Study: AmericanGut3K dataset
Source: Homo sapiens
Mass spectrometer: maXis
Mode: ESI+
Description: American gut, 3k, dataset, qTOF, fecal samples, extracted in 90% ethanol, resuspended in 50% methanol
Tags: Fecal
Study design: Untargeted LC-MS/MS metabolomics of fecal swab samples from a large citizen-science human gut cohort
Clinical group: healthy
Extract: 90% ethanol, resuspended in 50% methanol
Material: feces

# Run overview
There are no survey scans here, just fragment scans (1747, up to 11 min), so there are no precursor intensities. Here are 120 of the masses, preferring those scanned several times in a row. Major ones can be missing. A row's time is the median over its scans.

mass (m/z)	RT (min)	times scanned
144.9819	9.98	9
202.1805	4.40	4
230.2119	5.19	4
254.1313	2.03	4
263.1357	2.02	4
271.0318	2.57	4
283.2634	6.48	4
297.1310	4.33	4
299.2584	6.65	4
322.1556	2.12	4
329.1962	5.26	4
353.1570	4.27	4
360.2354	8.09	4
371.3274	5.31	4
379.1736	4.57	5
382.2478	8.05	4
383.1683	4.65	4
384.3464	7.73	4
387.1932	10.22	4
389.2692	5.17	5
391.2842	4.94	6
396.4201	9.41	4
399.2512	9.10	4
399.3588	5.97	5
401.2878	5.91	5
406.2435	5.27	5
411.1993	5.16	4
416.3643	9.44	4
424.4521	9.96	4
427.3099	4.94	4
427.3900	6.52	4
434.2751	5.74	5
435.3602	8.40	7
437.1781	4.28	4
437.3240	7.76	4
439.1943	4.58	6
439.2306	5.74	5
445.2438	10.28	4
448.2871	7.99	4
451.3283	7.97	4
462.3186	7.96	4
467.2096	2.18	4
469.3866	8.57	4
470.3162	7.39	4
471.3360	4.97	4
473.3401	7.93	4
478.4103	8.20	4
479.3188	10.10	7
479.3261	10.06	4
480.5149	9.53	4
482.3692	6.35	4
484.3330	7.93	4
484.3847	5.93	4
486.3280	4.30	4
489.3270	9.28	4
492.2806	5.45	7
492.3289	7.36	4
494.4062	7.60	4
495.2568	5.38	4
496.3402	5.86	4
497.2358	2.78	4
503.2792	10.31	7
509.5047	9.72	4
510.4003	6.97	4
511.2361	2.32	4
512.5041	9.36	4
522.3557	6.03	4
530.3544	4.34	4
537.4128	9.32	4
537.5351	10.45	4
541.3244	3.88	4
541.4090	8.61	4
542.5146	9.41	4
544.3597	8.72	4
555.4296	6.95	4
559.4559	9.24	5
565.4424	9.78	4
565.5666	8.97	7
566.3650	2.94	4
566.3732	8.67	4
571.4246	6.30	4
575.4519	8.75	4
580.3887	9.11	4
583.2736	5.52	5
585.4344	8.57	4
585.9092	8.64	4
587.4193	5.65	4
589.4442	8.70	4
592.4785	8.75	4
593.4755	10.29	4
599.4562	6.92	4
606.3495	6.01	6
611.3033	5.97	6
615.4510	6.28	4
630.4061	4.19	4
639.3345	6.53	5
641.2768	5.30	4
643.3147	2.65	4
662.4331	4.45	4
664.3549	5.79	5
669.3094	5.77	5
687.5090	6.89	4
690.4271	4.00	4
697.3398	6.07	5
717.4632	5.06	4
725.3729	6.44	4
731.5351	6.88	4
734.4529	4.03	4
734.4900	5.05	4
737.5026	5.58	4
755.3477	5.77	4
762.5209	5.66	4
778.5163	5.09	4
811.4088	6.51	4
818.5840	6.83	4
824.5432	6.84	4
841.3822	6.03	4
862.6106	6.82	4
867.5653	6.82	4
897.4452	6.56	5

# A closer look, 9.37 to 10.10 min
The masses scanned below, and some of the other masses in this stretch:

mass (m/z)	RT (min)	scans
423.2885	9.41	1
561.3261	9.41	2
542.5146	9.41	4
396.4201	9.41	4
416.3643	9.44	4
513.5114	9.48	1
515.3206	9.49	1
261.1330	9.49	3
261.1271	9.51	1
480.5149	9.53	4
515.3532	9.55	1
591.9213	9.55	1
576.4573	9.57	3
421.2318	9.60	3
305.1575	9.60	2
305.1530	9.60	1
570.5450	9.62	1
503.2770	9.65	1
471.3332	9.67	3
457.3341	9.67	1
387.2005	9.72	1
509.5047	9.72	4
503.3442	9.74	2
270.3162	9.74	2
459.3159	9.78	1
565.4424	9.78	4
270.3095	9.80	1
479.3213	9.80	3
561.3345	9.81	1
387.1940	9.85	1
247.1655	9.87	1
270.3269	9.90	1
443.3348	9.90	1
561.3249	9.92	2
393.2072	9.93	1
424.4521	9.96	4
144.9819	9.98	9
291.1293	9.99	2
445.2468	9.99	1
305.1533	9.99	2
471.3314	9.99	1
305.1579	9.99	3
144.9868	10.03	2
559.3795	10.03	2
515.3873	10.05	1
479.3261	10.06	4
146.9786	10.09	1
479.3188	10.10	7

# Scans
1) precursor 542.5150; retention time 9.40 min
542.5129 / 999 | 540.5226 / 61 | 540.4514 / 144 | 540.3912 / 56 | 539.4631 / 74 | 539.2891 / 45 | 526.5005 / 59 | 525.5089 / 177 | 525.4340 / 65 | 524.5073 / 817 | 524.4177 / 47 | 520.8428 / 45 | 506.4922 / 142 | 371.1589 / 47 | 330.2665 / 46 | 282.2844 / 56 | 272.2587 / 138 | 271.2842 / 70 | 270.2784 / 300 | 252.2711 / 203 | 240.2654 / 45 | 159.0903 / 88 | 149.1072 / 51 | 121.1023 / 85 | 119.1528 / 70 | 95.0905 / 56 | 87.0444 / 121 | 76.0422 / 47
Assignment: The ion is C33H68NO4+. This scan alone may not settle the call.

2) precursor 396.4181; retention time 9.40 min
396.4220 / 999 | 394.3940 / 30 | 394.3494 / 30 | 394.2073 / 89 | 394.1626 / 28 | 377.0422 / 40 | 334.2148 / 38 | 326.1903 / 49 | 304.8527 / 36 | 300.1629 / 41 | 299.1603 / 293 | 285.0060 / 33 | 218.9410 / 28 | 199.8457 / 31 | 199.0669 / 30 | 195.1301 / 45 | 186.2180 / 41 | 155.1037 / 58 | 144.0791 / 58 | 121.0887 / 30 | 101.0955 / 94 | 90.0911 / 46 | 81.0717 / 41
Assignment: Tentative composition C26H54NO+. This scan alone may not settle the call.

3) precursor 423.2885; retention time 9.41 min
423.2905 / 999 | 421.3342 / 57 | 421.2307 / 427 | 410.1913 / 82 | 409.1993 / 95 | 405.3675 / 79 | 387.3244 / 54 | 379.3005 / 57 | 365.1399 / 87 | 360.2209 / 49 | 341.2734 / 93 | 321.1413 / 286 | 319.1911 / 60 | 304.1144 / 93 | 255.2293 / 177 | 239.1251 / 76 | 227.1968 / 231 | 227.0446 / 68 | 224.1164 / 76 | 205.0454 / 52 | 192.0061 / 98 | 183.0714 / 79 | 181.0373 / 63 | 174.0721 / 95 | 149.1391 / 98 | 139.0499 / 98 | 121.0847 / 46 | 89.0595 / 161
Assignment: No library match. Formula: undetermined. Fragments with one fitting formula: 149.1391 C5H17N4O+, 139.0499 C6H7N2O2+, 121.0847 C5H13O3+, 89.0595 C4H9O2+. Commonly read as 89.0595 (polyethylene glycol unit), though other structures fit.

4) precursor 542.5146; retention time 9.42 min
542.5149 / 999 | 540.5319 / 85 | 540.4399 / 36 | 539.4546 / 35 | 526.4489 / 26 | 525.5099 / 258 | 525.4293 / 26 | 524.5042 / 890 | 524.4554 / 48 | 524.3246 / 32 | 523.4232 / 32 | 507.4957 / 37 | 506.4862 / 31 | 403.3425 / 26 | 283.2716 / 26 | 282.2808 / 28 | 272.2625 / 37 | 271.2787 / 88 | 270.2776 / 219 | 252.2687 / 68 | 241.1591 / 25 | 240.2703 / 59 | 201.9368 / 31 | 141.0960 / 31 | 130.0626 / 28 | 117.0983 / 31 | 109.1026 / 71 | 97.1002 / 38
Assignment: Likely the lipid Cer 33:0;O3 (C33H67NO4, [M+H]+). This scan alone may not settle the call. Estimated probability 0.70.

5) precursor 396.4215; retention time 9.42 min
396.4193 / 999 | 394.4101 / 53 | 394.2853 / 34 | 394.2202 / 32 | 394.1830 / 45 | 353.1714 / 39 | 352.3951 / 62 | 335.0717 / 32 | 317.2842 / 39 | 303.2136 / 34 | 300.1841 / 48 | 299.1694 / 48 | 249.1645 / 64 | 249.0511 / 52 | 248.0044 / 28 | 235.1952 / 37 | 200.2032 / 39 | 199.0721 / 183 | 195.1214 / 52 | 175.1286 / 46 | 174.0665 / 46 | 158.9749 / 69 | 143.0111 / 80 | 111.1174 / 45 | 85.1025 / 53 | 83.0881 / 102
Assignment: Tentative composition C26H54NO+. This scan alone may not settle the call.

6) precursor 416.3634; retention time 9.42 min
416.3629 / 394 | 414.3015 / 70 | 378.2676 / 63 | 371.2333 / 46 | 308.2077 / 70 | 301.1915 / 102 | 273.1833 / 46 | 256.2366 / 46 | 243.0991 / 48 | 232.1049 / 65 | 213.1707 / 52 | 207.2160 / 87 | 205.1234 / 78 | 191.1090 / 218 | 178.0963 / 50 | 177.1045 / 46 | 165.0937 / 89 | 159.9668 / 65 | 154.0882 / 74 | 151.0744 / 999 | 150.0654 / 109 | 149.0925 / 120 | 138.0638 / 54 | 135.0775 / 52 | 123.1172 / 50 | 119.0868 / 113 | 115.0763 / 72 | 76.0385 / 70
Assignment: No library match. Formula: undetermined. Fragments with one fitting formula: 123.1172 C9H15+, 76.0385 C2H6NO2+.

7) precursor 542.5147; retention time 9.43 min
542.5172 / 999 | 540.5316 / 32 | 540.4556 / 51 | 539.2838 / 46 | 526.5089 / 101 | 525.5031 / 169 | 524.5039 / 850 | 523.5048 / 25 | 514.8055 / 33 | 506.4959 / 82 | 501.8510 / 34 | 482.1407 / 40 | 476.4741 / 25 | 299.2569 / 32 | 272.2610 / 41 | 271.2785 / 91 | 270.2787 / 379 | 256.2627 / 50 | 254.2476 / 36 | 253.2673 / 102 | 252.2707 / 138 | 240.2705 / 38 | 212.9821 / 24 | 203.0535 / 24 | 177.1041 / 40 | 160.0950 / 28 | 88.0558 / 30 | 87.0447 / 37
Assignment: A weak lead: Cer 33:0;O3, C33H67NO4, [M+H]+. This scan alone may not settle the call. Estimated probability 0.69.

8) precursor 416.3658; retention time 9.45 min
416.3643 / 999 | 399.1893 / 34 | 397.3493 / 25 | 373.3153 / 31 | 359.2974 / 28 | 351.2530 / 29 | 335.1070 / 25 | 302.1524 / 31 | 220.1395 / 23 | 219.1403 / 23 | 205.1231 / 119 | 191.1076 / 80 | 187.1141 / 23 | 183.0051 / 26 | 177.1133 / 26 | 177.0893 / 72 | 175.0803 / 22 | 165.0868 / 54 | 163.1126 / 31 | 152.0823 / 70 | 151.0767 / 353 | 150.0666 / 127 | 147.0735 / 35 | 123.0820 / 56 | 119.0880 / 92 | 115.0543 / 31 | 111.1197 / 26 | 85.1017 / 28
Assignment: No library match. Formula: undetermined. Fragments with one fitting formula: 115.0543 C9H7+, 85.1017 C6H13+.

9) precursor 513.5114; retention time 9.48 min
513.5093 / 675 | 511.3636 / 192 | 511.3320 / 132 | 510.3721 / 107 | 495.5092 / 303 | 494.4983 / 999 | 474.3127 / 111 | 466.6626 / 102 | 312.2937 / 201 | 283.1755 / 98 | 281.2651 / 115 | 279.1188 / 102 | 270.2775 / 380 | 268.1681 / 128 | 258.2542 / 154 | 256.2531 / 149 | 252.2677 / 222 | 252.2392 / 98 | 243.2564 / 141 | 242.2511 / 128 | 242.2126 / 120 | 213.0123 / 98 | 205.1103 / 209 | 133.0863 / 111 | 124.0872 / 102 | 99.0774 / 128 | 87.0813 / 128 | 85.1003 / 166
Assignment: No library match. Formula: undetermined. Fragments with one fitting formula: 87.0813 C5H11O+, 85.1003 C6H13+.

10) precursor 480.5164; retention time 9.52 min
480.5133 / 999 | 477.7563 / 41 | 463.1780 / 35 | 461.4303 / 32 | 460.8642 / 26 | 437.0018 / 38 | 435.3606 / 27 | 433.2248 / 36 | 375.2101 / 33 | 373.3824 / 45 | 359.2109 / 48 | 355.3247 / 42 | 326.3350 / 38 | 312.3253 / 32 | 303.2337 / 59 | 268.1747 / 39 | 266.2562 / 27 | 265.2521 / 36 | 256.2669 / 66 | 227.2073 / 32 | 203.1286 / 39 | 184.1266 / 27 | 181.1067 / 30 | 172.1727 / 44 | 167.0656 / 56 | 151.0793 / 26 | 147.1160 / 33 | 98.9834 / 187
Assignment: Tentative composition C32H66NO+. This scan alone may not settle the call.

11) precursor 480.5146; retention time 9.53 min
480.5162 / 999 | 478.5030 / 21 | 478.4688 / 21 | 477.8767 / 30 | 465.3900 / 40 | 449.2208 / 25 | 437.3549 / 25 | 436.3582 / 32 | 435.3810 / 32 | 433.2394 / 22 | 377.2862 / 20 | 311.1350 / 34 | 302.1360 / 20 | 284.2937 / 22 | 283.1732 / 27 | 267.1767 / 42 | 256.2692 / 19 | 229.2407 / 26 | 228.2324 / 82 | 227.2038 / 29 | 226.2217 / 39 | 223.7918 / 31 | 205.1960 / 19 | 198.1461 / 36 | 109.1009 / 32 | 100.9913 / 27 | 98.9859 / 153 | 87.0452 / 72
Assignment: Tentative composition C32H66NO+. This scan alone may not settle the call.

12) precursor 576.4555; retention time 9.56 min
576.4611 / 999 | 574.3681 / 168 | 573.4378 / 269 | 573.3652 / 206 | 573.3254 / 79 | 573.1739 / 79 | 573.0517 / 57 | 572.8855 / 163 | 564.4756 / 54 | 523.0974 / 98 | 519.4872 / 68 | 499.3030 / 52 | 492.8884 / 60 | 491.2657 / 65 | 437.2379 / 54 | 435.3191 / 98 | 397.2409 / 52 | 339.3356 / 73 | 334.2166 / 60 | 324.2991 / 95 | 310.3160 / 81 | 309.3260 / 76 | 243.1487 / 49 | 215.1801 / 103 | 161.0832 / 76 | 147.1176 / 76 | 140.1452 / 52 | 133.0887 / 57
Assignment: Tentative composition C33H63NNaO5+. This ion alone may not settle the call.

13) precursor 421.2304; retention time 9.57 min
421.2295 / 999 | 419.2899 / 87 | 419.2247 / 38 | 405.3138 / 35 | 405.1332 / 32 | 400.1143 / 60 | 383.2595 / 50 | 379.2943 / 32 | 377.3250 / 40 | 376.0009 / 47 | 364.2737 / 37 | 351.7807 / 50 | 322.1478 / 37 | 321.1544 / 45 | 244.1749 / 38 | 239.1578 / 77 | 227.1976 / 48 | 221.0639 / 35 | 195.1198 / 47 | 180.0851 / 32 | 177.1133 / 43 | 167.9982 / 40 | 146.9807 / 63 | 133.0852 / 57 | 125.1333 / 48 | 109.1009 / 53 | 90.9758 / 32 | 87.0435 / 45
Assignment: The ion is C18H39NaO7P+. This scan alone may not settle the call.

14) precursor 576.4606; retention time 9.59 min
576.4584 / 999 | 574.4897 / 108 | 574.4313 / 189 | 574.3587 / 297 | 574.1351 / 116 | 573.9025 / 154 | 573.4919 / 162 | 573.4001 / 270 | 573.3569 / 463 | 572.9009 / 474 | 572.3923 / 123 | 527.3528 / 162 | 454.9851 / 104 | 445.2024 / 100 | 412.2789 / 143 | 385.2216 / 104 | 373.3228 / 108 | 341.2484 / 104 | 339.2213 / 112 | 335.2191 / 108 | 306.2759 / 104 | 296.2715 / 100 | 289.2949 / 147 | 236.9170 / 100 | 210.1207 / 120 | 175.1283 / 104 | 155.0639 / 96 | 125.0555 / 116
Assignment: Tentative composition C33H63NNaO5+. This ion alone may not settle the call.

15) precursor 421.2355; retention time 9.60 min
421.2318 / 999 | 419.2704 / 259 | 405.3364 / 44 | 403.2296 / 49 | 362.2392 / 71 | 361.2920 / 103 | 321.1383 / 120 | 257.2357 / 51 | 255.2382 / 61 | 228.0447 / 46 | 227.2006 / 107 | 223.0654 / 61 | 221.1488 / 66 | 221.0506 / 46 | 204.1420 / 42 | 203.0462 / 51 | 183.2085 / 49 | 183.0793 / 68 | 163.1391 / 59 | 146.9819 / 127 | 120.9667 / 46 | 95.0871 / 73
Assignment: Tentative composition C18H39NaO7P+. This scan alone may not settle the call.

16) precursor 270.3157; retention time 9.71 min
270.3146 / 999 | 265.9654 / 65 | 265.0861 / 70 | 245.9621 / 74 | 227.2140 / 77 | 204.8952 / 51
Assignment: The ion is C18H40N+.

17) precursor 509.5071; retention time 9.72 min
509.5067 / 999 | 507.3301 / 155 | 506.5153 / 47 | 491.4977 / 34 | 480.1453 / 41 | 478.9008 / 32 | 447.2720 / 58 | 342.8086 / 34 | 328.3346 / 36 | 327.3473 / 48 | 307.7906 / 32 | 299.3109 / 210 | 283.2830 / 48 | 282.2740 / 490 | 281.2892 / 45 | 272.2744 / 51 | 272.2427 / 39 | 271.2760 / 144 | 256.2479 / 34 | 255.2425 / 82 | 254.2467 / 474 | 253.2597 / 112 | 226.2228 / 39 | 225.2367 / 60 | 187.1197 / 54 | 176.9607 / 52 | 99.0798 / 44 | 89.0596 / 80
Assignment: Tentative composition C32H65N2O2+. This scan alone may not settle the call.

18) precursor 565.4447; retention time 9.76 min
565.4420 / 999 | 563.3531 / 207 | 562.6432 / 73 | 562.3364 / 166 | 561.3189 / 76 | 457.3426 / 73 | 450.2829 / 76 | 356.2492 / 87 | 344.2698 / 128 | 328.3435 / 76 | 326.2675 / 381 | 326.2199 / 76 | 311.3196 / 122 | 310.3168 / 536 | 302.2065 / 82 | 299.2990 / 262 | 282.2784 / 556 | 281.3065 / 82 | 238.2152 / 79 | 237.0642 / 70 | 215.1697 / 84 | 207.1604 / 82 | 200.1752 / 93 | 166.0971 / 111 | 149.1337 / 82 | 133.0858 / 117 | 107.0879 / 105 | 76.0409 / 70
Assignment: Tentative composition C32H62NaO6+. This ion alone may not settle the call.

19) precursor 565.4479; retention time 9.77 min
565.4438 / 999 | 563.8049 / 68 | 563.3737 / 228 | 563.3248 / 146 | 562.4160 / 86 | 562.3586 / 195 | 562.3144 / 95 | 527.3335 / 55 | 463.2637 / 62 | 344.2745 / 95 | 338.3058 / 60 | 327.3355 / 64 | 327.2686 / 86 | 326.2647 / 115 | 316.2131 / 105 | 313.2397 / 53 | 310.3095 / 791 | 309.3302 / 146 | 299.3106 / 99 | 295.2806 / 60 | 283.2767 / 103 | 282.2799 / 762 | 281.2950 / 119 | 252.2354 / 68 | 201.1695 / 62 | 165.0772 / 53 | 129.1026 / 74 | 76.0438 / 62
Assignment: Tentative composition C32H62NaO6+. This ion alone may not settle the call. Much of the strong signal is not assigned to this ion.

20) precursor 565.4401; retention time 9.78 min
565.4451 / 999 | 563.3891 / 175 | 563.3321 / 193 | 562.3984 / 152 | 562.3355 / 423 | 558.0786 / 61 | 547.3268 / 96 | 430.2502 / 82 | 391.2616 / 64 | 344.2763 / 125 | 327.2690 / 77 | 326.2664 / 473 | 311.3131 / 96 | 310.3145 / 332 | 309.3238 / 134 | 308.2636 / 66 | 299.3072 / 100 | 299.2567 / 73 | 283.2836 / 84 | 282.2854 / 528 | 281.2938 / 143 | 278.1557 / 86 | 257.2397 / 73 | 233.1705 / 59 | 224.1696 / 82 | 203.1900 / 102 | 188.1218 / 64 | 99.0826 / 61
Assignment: Tentative composition C32H62NaO6+. This ion alone may not settle the call.

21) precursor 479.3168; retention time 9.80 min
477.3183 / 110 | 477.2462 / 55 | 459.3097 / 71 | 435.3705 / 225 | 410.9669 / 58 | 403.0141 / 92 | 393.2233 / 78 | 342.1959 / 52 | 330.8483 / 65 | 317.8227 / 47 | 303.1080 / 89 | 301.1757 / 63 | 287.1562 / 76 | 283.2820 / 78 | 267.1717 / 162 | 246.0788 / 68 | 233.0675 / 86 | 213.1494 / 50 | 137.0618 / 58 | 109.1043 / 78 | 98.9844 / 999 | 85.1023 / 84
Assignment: Tentative composition C28H47O4S+. This scan alone may not settle the call. Much of the strong signal is not assigned to this ion.

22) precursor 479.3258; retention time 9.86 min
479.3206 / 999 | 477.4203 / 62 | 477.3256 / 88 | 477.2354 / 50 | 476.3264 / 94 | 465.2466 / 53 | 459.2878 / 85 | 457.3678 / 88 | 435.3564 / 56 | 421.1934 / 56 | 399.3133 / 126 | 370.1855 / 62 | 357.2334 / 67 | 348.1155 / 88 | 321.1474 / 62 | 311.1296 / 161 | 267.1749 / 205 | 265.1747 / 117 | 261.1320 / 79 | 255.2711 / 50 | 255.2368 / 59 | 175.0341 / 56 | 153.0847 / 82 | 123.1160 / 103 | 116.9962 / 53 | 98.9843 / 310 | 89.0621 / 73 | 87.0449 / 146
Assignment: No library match. Formula: undetermined. Fragments with one fitting formula: 123.1160 C9H15+, 87.0449 C4H7O2+.

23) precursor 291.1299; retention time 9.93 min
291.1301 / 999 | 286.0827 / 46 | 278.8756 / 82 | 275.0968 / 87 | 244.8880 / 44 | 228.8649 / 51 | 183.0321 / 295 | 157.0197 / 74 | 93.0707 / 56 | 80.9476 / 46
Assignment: Fragment formulas: 275.0968 C19H16P+, 157.0197 C10H6P+. Tentative composition C20H20P+.

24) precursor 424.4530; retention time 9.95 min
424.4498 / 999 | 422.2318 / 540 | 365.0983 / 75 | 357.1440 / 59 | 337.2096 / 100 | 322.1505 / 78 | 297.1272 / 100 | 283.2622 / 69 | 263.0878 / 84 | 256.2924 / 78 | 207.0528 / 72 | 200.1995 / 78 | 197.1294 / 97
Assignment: Tentative composition C28H58NO+. This scan alone may not settle the call.

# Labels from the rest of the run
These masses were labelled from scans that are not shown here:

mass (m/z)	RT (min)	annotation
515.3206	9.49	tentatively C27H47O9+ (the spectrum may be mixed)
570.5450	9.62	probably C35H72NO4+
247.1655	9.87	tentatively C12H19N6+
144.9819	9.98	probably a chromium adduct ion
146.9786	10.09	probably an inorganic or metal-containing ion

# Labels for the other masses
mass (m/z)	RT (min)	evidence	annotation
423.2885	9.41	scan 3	unlabelled
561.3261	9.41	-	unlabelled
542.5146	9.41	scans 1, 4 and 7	likely Cer 33:0;O3, C33H67NO4 [M+H]+
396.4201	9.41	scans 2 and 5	tentatively C26H54NO+
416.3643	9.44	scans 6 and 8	unlabelled
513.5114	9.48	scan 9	unlabelled
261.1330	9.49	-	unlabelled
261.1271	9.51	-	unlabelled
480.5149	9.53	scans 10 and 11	tentatively C32H66NO+
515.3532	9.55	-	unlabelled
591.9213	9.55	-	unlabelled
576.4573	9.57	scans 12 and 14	tentatively C33H63NNaO5+
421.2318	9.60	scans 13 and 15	probably C18H39NaO7P+
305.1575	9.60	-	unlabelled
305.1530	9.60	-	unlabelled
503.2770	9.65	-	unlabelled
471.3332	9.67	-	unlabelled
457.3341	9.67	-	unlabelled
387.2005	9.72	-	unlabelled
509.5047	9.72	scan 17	tentatively C32H65N2O2+
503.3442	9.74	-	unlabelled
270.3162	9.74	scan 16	probably C18H40N+
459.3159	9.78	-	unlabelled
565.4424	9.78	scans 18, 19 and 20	tentatively C32H62NaO6+
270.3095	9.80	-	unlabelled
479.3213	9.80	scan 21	tentatively C28H47O4S+ (the spectrum may be mixed)
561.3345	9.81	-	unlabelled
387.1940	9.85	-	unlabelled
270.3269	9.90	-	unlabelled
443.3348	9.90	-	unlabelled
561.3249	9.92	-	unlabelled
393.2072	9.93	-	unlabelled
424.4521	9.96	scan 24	tentatively C28H58NO+
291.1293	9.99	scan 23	tentatively C20H20P+
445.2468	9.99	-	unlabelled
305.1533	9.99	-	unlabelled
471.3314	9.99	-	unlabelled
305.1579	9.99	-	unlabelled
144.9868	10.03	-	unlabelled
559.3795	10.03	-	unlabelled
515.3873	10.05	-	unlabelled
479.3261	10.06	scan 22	unlabelled
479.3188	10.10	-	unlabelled